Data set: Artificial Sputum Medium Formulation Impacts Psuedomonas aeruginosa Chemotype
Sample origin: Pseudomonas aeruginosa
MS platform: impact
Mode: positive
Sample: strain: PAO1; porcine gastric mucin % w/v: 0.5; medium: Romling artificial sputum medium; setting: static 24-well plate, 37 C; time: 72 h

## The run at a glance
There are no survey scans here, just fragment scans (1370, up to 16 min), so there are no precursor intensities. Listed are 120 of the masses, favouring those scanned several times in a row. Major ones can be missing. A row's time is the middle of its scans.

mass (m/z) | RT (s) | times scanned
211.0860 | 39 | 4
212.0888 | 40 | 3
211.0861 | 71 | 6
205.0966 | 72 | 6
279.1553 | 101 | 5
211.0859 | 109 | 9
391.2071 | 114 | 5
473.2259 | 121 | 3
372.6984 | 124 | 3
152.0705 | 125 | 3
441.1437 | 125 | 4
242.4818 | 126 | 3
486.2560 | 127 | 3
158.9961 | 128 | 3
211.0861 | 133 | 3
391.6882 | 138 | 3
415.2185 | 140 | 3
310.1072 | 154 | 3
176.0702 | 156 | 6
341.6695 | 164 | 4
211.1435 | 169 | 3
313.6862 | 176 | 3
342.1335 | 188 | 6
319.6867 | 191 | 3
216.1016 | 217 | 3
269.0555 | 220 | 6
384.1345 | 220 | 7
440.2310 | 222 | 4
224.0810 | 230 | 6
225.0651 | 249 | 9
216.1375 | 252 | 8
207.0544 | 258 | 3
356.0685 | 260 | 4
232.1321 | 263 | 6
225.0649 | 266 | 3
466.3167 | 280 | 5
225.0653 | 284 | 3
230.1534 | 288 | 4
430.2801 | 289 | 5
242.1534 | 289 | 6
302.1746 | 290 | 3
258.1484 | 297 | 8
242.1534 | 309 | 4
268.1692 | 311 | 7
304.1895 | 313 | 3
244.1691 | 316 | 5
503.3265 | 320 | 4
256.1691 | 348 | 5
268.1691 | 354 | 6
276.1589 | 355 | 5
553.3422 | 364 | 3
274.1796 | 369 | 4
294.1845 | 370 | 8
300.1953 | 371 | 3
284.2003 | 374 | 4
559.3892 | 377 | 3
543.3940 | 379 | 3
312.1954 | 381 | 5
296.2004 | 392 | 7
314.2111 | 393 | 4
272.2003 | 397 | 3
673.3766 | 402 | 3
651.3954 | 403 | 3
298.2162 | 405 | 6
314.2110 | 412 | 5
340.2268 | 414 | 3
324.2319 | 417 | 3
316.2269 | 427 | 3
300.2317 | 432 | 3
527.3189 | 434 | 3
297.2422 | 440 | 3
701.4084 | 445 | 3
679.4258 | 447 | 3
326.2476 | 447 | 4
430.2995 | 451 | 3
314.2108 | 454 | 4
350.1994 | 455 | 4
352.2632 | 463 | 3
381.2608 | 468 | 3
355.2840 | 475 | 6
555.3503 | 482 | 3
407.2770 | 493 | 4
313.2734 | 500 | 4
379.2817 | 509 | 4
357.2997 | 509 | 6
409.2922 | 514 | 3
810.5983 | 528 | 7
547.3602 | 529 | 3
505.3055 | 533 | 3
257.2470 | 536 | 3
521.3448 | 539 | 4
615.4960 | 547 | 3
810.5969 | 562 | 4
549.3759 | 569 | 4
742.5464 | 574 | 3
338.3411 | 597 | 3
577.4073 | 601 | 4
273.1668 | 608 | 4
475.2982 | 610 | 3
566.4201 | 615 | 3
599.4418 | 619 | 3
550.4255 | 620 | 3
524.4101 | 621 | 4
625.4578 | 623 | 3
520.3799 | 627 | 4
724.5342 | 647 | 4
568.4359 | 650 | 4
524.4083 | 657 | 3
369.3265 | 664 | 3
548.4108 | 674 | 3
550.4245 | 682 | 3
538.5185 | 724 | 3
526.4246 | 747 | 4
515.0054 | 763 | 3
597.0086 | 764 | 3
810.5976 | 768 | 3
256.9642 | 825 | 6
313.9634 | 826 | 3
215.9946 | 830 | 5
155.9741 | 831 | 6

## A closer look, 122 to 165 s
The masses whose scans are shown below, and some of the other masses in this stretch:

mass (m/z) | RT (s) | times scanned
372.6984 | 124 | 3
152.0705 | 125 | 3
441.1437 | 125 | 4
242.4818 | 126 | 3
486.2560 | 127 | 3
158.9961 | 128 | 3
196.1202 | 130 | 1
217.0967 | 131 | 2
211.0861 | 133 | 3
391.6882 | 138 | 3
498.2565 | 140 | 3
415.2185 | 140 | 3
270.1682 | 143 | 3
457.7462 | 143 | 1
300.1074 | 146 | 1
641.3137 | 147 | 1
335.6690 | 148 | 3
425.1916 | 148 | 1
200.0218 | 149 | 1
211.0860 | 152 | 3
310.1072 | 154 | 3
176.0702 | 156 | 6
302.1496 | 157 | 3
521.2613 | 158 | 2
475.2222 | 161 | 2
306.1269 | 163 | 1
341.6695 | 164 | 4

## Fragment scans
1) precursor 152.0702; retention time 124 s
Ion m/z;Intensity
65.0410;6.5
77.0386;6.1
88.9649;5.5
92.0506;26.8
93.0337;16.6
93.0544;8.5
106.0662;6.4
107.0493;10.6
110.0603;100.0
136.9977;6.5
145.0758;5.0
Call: Likely Acetaminophen, CC(=O)Nc1ccc(O)cc1 (C8H9NO2, [M+H]+). A better scan would help confirm this.
Chance of each structure for C8H9NO2 [M+H]+: Acetaminophen, CC(=O)Nc1ccc(O)cc1, p=89%; not listed, p=11%
Annotated peaks: 77.0386 C6H5+ phenyl; 93.0337 C6H5O+ (loss of C2H5NO); 107.0493 C7H7O+ (loss of CH3NO); 110.0603 C6H8NO+ (loss of C2H2O)

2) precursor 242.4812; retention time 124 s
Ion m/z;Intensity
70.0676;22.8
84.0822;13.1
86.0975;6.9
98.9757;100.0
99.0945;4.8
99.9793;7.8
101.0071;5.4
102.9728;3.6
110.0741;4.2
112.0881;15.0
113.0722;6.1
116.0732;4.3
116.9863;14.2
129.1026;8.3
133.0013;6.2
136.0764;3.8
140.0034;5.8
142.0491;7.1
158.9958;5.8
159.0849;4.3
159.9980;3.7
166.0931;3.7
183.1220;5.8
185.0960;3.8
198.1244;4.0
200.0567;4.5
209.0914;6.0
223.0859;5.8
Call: No formula scored well. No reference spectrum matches.

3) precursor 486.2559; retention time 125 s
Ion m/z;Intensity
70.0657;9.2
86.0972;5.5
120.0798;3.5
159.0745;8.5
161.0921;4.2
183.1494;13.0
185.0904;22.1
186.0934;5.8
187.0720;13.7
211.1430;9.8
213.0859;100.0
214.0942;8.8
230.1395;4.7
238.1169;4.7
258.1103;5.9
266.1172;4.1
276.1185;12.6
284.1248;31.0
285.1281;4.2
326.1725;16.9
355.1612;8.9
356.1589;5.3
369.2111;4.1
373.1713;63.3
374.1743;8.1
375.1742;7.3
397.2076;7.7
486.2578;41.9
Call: Ion C21H36N5O8+, likely [M+H]+ of C21H35N5O8; structure open. Likely class: Polypeptides.
Annotated peaks: 70.0657 C4H8N+; 86.0972 C5H12N+; 161.0921 C6H13N2O3+; 183.1494 C10H19N2O+; 185.0904 C6H11N5O2+•; 211.1430 C11H19N2O2+; 213.0859 C9H13N2O4+; 230.1395 C12H16N5+; 238.1169 C11H16N3O3+; 266.1172 C17H16NO2+; 276.1185 C10H18N3O6+; 355.1612 C15H23N4O6+; 356.1589 C19H22N3O4+; 369.2111 C17H29N4O5+; 373.1713 C15H25N4O7+; 397.2076 C18H29N4O6+ (loss of C3H7NO2); 486.2578 C21H36N5O8+ (precursor)

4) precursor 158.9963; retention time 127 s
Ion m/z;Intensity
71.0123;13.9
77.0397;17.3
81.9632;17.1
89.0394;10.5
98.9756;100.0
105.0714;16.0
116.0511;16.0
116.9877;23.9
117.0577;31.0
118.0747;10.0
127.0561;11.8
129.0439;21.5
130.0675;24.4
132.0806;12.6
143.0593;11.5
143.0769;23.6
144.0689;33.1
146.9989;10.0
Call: Probably not a sample metabolite as such: iron adduct ion, FeC2H7N4O+. A better scan would help confirm this.

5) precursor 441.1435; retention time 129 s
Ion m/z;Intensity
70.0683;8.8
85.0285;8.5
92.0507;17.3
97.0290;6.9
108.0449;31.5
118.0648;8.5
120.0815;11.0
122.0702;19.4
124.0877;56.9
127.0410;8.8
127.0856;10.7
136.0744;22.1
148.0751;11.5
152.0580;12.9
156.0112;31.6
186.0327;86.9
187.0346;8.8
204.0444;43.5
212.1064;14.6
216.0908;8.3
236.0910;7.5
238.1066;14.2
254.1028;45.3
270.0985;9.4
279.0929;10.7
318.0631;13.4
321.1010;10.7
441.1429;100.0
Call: Likely Cc1cc(C)nc(NS(=O)(=O)c2ccc(NC3OC(CO)C(O)C(O)C3O)cc2)n1 (C18H24N4O7S, [M+H]+). Likely class: Benzene and substituted derivatives.
Chance of each structure for C18H24N4O7S [M+H]+: Cc1cc(C)nc(NS(=O)(=O)c2ccc(NC3OC(CO)C(O)C(O)C3O)cc2)n1, p=74%; not listed, p=26%
Annotated peaks: 85.0285 C4H5O2+; 97.0290 C5H5O2+; 108.0449 C6H6NO+; 118.0648 C8H8N+; 120.0815 C8H10N+; 122.0702 C6H8N3+; 127.0410 C9H5N+•; 127.0856 C6H11N2O+; 136.0744 C6H8N4+•; 148.0751 C9H10NO+; 152.0580 C7H8N2O2+•; 156.0112 C6H6NO2S+; 236.0910 C12H14NO4+; 238.1066 C12H16NO4+; 254.1028 C12H16NO5+; 279.0929 C8H15N4O7+; 318.0631 C12H16NO7S+; 441.1429 C18H25N4O7S+ (precursor)

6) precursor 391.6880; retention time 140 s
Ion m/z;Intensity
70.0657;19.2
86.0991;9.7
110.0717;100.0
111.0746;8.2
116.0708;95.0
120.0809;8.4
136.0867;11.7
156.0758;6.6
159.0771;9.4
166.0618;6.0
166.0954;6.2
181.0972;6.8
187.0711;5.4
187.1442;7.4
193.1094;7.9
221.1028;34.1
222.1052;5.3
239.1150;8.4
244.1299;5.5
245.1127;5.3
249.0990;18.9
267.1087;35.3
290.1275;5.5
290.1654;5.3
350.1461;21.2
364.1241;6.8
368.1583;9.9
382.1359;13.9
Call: Small ions: 156.0758 C6H10N3O2+, 136.0867 C7H10N3+, 120.0809 C8H10N+, 116.0708 C5H10NO2+, 70.0657 C4H8N+. No formula scored well. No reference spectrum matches.

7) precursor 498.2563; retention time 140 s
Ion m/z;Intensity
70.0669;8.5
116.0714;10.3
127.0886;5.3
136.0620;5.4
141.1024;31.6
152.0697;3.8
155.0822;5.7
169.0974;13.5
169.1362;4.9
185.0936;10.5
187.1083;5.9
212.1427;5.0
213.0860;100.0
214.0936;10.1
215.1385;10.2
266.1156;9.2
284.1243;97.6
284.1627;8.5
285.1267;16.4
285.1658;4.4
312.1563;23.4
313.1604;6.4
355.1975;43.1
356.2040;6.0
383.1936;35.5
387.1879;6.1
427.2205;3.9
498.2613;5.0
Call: Ion C22H36N5O8+, likely [M+H]+ of C22H35N5O8; structure open. Likely class: Polypeptides.
Chance of each structure for C22H35N5O8 [M+H]+: CC(N)C(=O)N1CCCC1C(=O)NC(CC(=O)O)C(=O)NC(C(=O)N1CCCC1C(=O)O)C(C)C (in silico), p=20%; not listed, p=80%
Annotated peaks: 136.0620 C5H6N5+; 141.1024 C7H13N2O+; 169.0974 C8H13N2O2+; 185.0936 C11H11N3+•; 187.1083 C8H15N2O3+; 212.1427 C15H18N+; 213.0860 C9H13N2O4+; 214.0936 C7H12N5O3+; 215.1385 C10H19N2O3+; 284.1243 C12H18N3O5+; 285.1658 C10H25N2O7+; 355.1975 C16H27N4O5+

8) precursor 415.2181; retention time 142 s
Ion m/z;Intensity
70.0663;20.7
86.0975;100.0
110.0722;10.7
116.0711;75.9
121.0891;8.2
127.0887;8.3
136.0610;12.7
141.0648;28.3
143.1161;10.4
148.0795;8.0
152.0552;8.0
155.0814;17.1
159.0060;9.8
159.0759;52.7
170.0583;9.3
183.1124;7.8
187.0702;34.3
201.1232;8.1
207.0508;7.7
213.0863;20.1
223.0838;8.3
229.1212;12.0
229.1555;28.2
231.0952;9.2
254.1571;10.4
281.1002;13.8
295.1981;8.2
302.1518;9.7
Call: Ion formula probably C18H31N4O7+.
Annotated peaks: 116.0711 C5H10NO2+; 136.0610 C4H10NO4+; 141.0648 C6H9N2O2+; 152.0552 C4H10NO5+; 155.0814 C7H11N2O2+; 159.0759 C6H11N2O3+; 183.1124 C9H15N2O2+; 187.0702 C7H11N2O4+; 201.1232 C9H17N2O3+; 207.0508 C8H7N4O3+; 213.0863 C9H13N2O4+; 229.1212 C15H17O2+

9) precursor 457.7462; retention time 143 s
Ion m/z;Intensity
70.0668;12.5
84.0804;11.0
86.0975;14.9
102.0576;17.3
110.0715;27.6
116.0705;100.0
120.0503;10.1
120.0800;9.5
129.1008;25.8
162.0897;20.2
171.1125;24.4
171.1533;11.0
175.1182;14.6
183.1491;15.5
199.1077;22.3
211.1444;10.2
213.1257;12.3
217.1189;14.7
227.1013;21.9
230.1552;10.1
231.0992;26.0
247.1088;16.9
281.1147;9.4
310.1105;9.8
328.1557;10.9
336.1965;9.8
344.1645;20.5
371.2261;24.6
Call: Small ions: 171.1125 C8H15N2O2+, 120.0800 C8H10N+, 116.0705 C5H10NO2+, 84.0804 C5H10N+. No formula scored well. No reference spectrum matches.

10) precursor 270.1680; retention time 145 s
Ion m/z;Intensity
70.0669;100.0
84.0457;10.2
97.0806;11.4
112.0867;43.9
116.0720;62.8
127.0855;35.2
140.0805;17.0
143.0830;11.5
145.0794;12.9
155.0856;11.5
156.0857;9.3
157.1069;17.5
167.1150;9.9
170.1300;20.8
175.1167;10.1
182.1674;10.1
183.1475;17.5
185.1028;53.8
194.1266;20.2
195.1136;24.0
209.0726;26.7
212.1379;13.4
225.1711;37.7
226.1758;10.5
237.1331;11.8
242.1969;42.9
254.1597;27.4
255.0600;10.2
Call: Small ions: 112.0867 C5H10N3+. No formula scored well. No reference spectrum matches.

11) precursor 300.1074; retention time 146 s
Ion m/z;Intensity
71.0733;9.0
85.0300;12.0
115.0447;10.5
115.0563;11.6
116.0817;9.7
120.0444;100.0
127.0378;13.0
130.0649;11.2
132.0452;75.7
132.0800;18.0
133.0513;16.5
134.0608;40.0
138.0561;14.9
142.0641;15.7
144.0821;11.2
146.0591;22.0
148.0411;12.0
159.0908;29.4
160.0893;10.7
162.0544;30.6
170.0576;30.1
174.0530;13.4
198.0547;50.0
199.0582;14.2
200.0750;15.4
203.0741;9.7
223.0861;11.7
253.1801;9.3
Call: Losses from the precursor: C6H10O5 to 138.0561, C6H12O6 to 120.0444. Small ions: 159.0908 C10H11N2+, 132.0800 C9H10N+, 130.0649 C9H8N+, 116.0817 C4H10N3O+. No formula scored well. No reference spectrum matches.

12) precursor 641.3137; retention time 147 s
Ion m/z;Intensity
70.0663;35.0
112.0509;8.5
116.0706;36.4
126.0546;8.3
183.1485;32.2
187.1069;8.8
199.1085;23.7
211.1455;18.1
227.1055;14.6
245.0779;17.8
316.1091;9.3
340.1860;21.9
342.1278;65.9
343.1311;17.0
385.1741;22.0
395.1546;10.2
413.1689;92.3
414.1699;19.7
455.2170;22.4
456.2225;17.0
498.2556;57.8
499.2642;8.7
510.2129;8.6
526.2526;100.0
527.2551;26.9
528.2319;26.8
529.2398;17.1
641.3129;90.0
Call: Ion C28H45N6O11+, likely [M+H]+ of C28H44N6O11; structure open.
Chance of each structure for C28H44N6O11 [M+H]+: CCC(C)C(N)C(=O)N1CCCC1C(=O)NC(CCC(=O)O)C(=O)NC(CC(=O)O)C(=O)NC(C)C(=O)N1CCCC1C(=O)O (in silico), p=12%; not listed, p=88%
Annotated peaks: 112.0509 C4H6N3O+; 116.0706 C5H10NO2+; 126.0546 C6H8NO2+; 183.1485 C10H19N2O+; 187.1069 C8H15N2O3+; 227.1055 C15H15O2+; 245.0779 C10H9N6O2+; 316.1091 C7H18N5O9+; 340.1860 C16H26N3O5+; 385.1741 C21H25N2O5+; 413.1689 C19H27NO9+•; 455.2170 C25H31N2O6+; 456.2225 C22H34NO9+; 498.2556 C22H36N5O8+; 528.2319 C27H34N3O8+; 641.3129 C28H45N6O11+ (precursor)

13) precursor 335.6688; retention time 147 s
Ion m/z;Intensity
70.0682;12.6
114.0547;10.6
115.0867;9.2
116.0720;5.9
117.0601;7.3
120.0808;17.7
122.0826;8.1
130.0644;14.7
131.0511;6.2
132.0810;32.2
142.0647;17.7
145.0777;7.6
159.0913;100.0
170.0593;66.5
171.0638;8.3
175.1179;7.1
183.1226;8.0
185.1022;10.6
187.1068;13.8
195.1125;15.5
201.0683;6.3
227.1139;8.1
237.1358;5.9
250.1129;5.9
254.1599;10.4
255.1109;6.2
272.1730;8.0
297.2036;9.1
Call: Small ions: 132.0810 C9H10N+, 130.0644 C9H8N+, 120.0808 C8H10N+, 115.0867 C5H11N2O+, 114.0547 C5H8NO2+. No formula scored well. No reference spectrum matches.

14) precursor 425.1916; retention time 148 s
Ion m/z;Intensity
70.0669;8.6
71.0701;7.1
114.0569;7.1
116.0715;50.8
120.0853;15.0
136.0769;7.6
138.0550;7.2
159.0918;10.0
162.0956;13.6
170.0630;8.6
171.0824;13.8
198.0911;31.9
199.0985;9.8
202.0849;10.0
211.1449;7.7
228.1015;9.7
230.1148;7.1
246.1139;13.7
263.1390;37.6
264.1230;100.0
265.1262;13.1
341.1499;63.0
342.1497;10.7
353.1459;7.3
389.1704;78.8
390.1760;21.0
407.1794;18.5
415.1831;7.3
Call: Ion C20H29N2O8+, likely [M+H]+ of C20H28N2O8; structure open. Likely class: Carboxylic acids and derivatives.
Chance of each structure for C20H28N2O8 [M+H]+: O=C(CNC(Cc1ccccc1)C(=O)N1CCCC1C(=O)O)C(O)C(O)C(O)CO (in silico), p=19%; O=C(O)C1CCCN1C(=O)C(Cc1ccccc1)NCC1(O)OC(CO)C(O)C1O (in silico), p=4%; not listed, p=77%
Annotated peaks: 138.0550 C7H8NO2+; 159.0918 C10H11N2+; 198.0911 C13H12NO+; 202.0849 C12H12NO2+; 228.1015 C14H14NO2+; 246.1139 C17H14N2+•; 263.1390 C14H19N2O3+; 264.1230 C14H18NO4+; 341.1499 C19H21N2O4+; 389.1704 C20H25N2O6+ (loss of 2 H2O); 407.1794 C20H27N2O7+ (loss of H2O)

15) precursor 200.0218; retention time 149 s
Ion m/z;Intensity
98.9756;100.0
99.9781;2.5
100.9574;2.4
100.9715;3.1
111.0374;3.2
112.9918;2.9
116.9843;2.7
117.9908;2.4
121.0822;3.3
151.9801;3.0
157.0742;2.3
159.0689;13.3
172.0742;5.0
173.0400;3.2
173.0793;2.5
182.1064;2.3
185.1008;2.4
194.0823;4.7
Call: Reads as inorganic or metal-containing ion.

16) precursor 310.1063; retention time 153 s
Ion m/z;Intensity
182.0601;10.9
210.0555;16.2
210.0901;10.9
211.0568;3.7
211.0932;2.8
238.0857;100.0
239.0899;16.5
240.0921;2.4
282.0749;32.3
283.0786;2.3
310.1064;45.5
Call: Ion formula probably C18H16NO4+.
Annotated peaks: 182.0601 C12H8NO+; 210.0555 C13H8NO2+; 210.0901 C14H12NO+; 238.0857 C15H12NO2+ (loss of C3H4O2); 282.0749 C16H12NO4+ (loss of C2H4); 310.1064 C18H16NO4+ (precursor)

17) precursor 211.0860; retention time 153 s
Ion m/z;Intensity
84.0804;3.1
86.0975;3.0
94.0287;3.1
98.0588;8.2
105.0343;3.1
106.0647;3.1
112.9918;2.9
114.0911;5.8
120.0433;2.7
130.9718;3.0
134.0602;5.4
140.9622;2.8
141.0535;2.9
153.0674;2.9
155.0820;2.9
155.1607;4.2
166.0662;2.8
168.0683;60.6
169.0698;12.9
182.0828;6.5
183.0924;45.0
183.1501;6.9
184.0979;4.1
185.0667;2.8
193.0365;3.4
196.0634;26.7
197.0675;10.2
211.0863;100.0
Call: Ion C13H11N2O+, likely [M+H]+ of C13H10N2O; structure open. A better scan would help confirm this.
Chance of each structure: Pyocyanin, C[n+]1c2ccccc2nc2c([O-])cccc21 as [M+H]+, p=32%; C[n+]1c2ccccc2nc2cc(O)ccc21 as [M]+, p=10%; not listed, p=58%
Annotated peaks: 94.0287 C5H4NO+; 105.0343 C7H5O+; 106.0647 C7H8N+; 120.0433 C7H6NO+ (loss of C6H5N); 134.0602 C8H8NO+ (loss of C5H3N); 168.0683 C11H8N2+•; 182.0828 C12H10N2+•; 196.0634 C12H8N2O+•; 211.0863 C13H11N2O+ (precursor)

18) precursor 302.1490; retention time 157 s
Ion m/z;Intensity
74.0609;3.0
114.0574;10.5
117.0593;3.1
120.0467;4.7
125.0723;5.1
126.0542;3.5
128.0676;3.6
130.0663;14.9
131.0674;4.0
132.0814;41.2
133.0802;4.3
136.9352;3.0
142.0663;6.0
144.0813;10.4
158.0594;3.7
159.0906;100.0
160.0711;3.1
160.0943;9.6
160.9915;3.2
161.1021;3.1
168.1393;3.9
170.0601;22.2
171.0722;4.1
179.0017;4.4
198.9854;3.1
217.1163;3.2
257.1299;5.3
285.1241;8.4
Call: Likely trp-pro, NC(Cc1c[nH]c2ccccc12)C(=O)N1CCCC1C(=O)O or a close isomer (C16H19N3O3, [M+H]+). A better scan would help confirm this.
Chance of each structure for C16H19N3O3 [M+H]+: trp-pro, NC(Cc1c[nH]c2ccccc12)C(=O)N1CCCC1C(=O)O, p=34%; not listed, p=66%
Annotated peaks: 132.0814 C9H10N+; 144.0813 C10H10N+; 159.0906 C10H11N2+; 170.0601 C11H8NO+; 285.1241 C16H17N2O3+ (loss of NH3)

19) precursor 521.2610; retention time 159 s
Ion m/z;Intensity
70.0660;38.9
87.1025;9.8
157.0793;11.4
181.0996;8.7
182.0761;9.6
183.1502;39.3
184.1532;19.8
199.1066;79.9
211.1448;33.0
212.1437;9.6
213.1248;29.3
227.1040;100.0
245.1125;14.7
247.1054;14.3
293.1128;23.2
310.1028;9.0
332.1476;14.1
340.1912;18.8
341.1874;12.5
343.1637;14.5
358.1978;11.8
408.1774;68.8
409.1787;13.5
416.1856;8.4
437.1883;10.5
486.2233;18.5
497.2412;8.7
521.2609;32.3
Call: Ion C25H37N4O8+, likely [M+H]+ of C25H36N4O8; structure open. A better scan would help confirm this.
Chance of each structure for C25H36N4O8 [M+H]+: CCC(C)C(N)C(=O)N1CCCC1C(=O)NC(CCC(=O)O)C(=O)NC(Cc1ccc(O)cc1)C(=O)O (in silico), p=9%; CC(C)CC(N)C(=O)N1CCCC1C(=O)NC(CCC(=O)O)C(=O)NC(Cc1ccc(O)cc1)C(=O)O (in silico), p=3%; not listed, p=88%
Annotated peaks: 70.0660 C4H8N+; 182.0761 C4H12N3O5+; 199.1066 C9H15N2O3+; 211.1448 C11H19N2O2+; 212.1437 C15H18N+; 213.1248 C13H15N3+•; 227.1040 C13H13N3O+•; 245.1125 C10H17N2O5+; 293.1128 C14H17N2O5+; 310.1028 C13H16N3O6+; 332.1476 C18H22NO5+; 340.1912 C21H26NO3+; 341.1874 C23H23N3+•; 343.1637 C19H23N2O4+; 486.2233 C25H32N3O7+ (loss of H2O + NH3); 521.2609 C25H37N4O8+ (precursor)

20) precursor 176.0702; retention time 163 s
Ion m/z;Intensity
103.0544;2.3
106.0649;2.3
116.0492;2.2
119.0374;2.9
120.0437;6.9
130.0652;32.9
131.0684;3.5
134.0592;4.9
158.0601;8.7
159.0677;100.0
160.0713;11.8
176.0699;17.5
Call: Ion C10H10NO2+, likely [M+H]+ of C10H9NO2; structure open. Likely class: Quinolines and derivatives.
Chance of each structure for C10H9NO2 [M+H]+: 1-hydroxy-2-methylquinolin-4-one, Cc1cc(=O)c2ccccc2n1O, p=46%; not listed, p=54%
Annotated peaks: 120.0437 C7H6NO+ (loss of C3H4O); 130.0652 C9H8N+ (loss of CH2O2); 134.0592 C8H8NO+ (loss of C2H2O); 158.0601 C10H8NO+ (loss of H2O); 159.0677 C10H9NO+•; 176.0699 C10H10NO2+ (precursor)

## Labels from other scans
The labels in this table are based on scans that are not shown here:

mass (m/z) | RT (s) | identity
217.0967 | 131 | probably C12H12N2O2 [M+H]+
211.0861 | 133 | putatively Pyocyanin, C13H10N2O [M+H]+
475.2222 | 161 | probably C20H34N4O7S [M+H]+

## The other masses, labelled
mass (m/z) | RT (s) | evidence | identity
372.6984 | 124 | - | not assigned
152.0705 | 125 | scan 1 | likely Acetaminophen, C8H9NO2 [M+H]+
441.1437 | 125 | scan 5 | likely Cc1cc(C)nc(NS(=O)(=O)c2ccc(NC3OC(CO)C(O)C(O)C3O)cc2)n1, C18H24N4O7S [M+H]+
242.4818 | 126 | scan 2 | not assigned
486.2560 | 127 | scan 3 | probably C21H35N5O8 [M+H]+
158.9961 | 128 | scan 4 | probably an iron adduct ion
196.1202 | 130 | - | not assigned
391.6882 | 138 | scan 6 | not assigned
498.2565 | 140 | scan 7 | probably C22H35N5O8 [M+H]+
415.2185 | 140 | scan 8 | tentatively C18H31N4O7+
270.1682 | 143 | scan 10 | not assigned
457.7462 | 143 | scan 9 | not assigned
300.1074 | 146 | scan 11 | not assigned
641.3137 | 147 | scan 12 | probably C28H44N6O11 [M+H]+
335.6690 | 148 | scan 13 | not assigned
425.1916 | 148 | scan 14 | probably C20H28N2O8 [M+H]+
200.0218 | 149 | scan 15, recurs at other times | probably an inorganic or metal-containing ion (perhaps background, or a peak's tail)
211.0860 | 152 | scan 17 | probably C13H10N2O [M+H]+
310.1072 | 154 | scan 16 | tentatively C18H16NO4+
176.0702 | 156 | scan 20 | probably C10H9NO2 [M+H]+
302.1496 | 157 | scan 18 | likely trp-pro or an isomer, C16H19N3O3 [M+H]+
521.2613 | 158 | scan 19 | probably C25H36N4O8 [M+H]+
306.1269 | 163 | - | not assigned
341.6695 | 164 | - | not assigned